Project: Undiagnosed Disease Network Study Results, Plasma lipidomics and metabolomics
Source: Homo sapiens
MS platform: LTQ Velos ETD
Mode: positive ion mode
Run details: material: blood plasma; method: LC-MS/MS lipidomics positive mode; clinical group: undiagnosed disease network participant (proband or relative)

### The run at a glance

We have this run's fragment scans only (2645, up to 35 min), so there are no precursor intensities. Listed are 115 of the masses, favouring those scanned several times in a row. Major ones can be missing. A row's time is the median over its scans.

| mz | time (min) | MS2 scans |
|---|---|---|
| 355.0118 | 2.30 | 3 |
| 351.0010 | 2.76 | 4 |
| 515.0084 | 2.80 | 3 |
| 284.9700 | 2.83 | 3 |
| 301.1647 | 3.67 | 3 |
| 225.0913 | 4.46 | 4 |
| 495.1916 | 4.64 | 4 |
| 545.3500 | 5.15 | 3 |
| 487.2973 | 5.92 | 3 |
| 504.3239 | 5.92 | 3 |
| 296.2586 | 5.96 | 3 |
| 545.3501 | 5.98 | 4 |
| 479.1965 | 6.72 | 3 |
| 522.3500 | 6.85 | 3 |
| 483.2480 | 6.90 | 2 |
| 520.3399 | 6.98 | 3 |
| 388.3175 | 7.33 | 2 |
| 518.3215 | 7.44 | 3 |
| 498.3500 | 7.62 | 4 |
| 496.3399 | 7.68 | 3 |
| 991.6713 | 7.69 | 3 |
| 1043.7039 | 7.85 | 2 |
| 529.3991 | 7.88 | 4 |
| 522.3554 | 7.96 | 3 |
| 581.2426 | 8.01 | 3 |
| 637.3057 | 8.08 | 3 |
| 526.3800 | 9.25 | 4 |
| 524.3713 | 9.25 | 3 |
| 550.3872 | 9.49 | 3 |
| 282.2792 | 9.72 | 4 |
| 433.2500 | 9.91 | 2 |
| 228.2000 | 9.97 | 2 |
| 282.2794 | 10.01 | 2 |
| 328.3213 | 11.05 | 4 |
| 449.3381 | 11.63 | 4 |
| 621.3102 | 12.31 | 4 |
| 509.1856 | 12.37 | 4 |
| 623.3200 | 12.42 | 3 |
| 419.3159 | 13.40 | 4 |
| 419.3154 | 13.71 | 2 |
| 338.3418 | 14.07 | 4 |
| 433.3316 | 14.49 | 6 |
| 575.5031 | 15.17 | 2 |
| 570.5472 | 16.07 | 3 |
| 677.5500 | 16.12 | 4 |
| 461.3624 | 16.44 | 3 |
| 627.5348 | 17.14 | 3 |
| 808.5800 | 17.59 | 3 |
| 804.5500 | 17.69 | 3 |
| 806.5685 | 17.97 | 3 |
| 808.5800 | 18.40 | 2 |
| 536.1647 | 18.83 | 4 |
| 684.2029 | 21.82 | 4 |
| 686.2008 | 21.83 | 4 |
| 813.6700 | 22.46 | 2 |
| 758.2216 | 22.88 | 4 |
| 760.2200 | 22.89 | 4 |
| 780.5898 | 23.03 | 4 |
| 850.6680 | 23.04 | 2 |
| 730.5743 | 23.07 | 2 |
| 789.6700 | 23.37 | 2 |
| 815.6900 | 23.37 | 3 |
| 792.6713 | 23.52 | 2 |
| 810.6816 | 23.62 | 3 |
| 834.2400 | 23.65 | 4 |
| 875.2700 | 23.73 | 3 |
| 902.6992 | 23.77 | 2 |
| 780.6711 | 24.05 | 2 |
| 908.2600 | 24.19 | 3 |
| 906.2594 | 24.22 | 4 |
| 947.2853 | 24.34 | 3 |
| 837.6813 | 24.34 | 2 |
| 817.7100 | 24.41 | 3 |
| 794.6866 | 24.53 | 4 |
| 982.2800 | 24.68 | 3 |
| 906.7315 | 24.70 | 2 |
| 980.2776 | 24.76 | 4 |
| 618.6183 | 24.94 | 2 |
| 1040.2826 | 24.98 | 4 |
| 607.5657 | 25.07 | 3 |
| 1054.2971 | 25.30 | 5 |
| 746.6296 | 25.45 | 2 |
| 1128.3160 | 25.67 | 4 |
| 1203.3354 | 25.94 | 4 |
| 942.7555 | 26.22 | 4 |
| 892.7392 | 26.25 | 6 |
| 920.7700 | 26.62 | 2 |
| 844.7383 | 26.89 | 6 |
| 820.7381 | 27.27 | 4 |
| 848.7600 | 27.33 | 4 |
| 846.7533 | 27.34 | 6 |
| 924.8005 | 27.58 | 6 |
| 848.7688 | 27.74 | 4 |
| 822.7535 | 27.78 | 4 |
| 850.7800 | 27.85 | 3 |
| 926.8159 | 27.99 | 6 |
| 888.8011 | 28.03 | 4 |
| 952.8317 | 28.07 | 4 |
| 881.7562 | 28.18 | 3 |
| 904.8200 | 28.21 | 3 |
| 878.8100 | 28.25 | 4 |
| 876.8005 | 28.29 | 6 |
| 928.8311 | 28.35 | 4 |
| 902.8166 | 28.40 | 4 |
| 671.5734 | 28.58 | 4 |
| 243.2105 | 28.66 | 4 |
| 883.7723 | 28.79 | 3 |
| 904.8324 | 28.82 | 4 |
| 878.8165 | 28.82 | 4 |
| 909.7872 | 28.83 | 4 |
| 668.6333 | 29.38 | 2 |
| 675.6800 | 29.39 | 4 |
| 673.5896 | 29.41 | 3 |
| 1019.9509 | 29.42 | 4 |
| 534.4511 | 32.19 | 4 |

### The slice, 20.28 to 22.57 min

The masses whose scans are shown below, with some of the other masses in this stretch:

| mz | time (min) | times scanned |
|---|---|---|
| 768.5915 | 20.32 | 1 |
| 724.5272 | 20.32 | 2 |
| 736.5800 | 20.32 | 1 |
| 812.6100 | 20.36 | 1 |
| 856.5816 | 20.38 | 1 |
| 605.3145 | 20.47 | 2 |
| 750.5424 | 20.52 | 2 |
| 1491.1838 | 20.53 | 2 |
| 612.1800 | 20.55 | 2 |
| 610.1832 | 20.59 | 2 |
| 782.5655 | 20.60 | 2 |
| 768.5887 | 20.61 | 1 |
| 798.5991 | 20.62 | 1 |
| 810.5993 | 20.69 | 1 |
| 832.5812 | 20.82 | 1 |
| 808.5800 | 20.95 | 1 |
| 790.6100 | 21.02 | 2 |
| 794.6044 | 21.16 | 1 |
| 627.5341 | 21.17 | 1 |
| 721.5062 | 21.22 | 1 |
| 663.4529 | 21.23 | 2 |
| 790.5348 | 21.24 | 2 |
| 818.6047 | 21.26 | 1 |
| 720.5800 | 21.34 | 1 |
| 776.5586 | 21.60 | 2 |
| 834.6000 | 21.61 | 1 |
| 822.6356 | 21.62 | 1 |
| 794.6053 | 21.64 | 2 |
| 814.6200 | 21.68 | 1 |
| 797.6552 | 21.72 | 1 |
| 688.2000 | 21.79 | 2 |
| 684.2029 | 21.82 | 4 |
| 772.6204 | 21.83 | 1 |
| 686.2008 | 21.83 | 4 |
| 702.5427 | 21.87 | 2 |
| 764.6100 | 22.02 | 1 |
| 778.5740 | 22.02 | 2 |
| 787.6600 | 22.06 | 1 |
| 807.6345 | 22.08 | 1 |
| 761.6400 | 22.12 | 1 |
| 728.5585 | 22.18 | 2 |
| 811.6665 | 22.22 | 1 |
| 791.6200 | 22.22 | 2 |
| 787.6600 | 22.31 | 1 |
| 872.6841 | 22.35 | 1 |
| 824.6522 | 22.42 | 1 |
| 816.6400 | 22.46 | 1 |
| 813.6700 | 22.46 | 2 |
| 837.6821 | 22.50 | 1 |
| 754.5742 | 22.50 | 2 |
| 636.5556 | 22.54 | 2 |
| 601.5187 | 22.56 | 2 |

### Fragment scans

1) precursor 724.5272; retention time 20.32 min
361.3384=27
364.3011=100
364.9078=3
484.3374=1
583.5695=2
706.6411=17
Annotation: Probably PE 36:3, C41H76NO8P, as [M+H-H2O]+. A better scan would help confirm this. (p = 0.76)

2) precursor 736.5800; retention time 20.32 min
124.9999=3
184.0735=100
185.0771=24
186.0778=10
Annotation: Tentatively the lipid PC O-32:0;O (C40H82NO8P, [M+H]+). (p = 0.83)

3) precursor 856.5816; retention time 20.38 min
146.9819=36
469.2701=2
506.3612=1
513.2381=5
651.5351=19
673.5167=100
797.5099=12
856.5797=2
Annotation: Tentatively the lipid PC 40:6 (C48H84NO8P, [M+Na]+). (p = 0.61)

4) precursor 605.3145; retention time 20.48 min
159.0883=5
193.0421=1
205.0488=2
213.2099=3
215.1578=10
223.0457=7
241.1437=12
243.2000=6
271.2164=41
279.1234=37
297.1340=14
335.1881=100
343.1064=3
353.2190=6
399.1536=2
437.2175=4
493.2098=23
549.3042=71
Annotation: Ion formula C33H51O6P2+; adduct and structure open. A better scan would help confirm this.

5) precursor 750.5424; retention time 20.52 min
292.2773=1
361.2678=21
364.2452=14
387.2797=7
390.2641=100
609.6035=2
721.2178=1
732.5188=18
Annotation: Ion formula C43H77NO7P+; adduct and structure open. A better scan would help confirm this. (p = 0.93)

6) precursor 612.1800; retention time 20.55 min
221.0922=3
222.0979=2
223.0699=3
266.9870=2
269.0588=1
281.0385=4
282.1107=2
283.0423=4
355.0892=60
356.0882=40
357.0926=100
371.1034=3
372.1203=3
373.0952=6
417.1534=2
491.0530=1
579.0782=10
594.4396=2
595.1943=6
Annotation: Likely siloxane background ion. A better scan would help confirm this. (p = 0.85)

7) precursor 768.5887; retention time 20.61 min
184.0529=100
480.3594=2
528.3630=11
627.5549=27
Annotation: Tentatively the lipid PC O-36:4 (C44H83NO7P, [M]+). (p = 0.57)

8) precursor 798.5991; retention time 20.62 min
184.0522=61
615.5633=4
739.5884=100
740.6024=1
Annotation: Likely formula C45H84NO8P ([M+H]+, ion C45H85NO8P+). (p = 0.76) Likely class: Glycerophospholipids. A better scan would help confirm this.

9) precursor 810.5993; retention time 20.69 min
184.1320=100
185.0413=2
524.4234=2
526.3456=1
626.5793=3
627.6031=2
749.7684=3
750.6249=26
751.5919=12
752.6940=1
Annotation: Ion formula probably C46H85NO8P+.

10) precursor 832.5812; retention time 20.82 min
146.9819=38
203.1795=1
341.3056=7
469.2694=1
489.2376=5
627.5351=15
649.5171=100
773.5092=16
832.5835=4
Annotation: Tentatively the lipid PC 38:4 (C46H84NO8P, [M+Na]+). (p = 0.50)

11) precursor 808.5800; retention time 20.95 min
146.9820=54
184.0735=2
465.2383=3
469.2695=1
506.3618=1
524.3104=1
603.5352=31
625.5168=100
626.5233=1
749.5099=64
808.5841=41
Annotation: Ion formula probably C44H84NNaO8P+. (p = 0.64)

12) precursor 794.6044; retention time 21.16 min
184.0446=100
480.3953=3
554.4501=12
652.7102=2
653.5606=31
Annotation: Ion formula probably C46H85NO7P+. A better scan would help confirm this.

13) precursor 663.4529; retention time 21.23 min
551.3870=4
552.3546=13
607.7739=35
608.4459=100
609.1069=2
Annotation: Ion formula C42H64O4P+; adduct and structure open. A better scan would help confirm this. Much of the strong signal is not assigned to this ion.

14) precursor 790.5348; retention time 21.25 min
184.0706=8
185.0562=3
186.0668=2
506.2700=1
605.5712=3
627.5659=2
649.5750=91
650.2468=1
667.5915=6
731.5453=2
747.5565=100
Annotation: Ion formula probably C43H78NNaO8P+. A better scan would help confirm this.

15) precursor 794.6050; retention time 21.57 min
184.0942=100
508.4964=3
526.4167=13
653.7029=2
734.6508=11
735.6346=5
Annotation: Ion formula C46H85NO7P+; adduct and structure open. A better scan would help confirm this.

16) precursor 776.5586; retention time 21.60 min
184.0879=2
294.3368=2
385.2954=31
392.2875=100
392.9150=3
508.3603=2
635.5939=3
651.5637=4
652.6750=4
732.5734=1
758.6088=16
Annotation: Ion formula probably C45H79NO7P+. A better scan would help confirm this.

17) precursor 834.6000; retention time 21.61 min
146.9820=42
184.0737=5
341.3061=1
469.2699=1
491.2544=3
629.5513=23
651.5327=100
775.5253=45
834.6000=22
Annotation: Ion formula probably C46H86NNaO8P+. (p = 0.59)

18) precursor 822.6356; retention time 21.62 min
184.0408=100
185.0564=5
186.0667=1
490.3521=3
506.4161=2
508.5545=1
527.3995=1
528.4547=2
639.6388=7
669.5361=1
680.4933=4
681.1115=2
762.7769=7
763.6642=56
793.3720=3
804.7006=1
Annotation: Ion formula probably C48H89NO7P+. A better scan would help confirm this.

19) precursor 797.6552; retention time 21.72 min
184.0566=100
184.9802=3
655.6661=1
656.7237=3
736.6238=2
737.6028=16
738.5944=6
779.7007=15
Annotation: Ion formula probably C46H90N2O6P+. A better scan would help confirm this. Much of the strong signal is not assigned to this ion.

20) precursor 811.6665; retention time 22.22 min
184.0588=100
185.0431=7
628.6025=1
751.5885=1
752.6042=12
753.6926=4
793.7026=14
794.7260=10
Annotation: Ion formula probably C47H92N2O6P+. A better scan would help confirm this.

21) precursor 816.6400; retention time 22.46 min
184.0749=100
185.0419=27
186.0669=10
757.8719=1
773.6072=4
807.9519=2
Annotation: Tentatively the lipid PC 38:2 (C46H88NO8P, [M+H]+). The selected precursor is its M+2 isotope peak. (p = 0.53)

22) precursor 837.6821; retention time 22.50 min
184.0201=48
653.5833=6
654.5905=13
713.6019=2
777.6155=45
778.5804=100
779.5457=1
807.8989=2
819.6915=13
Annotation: Ion formula probably C49H94N2O6P+. A better scan would help confirm this.

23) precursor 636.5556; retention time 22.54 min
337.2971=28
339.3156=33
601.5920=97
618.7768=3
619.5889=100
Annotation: Likely inorganic or metal-containing ion. (p = 0.80)

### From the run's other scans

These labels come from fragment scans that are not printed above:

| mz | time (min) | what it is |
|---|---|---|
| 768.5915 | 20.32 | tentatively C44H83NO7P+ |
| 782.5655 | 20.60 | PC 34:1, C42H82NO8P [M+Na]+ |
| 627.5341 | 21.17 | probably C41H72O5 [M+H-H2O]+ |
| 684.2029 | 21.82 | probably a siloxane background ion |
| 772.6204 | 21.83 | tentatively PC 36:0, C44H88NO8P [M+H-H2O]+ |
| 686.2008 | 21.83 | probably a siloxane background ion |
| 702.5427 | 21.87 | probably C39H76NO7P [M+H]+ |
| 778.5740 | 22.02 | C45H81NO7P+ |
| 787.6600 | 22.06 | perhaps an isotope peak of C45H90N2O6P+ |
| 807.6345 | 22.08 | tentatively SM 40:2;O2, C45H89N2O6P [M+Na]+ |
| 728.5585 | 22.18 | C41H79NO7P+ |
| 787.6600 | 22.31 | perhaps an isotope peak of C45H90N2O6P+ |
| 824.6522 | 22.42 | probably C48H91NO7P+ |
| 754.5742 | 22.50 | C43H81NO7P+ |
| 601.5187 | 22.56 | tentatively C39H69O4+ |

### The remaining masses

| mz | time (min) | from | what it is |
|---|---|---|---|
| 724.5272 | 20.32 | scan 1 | likely PE 36:3, C41H76NO8P [M+H-H2O]+ |
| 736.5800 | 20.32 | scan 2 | tentatively PC O-32:0;O, C40H82NO8P [M+H]+ |
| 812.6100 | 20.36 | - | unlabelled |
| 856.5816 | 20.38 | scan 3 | tentatively PC 40:6, C48H84NO8P [M+Na]+ |
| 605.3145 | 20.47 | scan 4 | probably C33H51O6P2+ |
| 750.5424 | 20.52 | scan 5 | probably C43H77NO7P+ |
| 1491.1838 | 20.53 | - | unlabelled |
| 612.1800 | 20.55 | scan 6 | probably a siloxane background ion |
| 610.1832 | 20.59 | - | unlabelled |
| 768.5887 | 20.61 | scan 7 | tentatively PC O-36:4, C44H83NO7P [M]+ |
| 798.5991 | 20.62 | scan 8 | probably C45H84NO8P [M+H]+ |
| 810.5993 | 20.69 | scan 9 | tentatively C46H85NO8P+ |
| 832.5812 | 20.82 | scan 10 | tentatively PC 38:4, C46H84NO8P [M+Na]+ |
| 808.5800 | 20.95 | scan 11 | tentatively C44H84NNaO8P+ |
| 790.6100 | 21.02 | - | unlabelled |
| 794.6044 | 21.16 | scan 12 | tentatively C46H85NO7P+ |
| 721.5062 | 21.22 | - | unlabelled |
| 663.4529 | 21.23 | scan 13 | probably C42H64O4P+ (the spectrum may be mixed) |
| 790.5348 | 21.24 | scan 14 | tentatively C43H78NNaO8P+ |
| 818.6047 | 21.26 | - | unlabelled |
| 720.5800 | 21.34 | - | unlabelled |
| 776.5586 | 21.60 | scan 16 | tentatively C45H79NO7P+ |
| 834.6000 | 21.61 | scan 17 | tentatively C46H86NNaO8P+ |
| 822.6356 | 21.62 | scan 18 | tentatively C48H89NO7P+ |
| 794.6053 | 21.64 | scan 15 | probably C46H85NO7P+ |
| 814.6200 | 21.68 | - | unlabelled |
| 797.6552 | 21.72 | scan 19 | tentatively C46H90N2O6P+ (the spectrum may be mixed) |
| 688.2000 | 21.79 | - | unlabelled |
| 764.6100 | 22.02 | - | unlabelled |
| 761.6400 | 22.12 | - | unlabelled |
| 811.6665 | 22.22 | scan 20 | tentatively C47H92N2O6P+ |
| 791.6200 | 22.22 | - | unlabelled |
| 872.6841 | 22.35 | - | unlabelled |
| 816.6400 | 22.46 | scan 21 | perhaps an isotope peak of C46H89NO8P+ |
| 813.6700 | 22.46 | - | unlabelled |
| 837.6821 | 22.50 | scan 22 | tentatively C49H94N2O6P+ |
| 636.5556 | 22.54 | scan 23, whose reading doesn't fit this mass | unlabelled |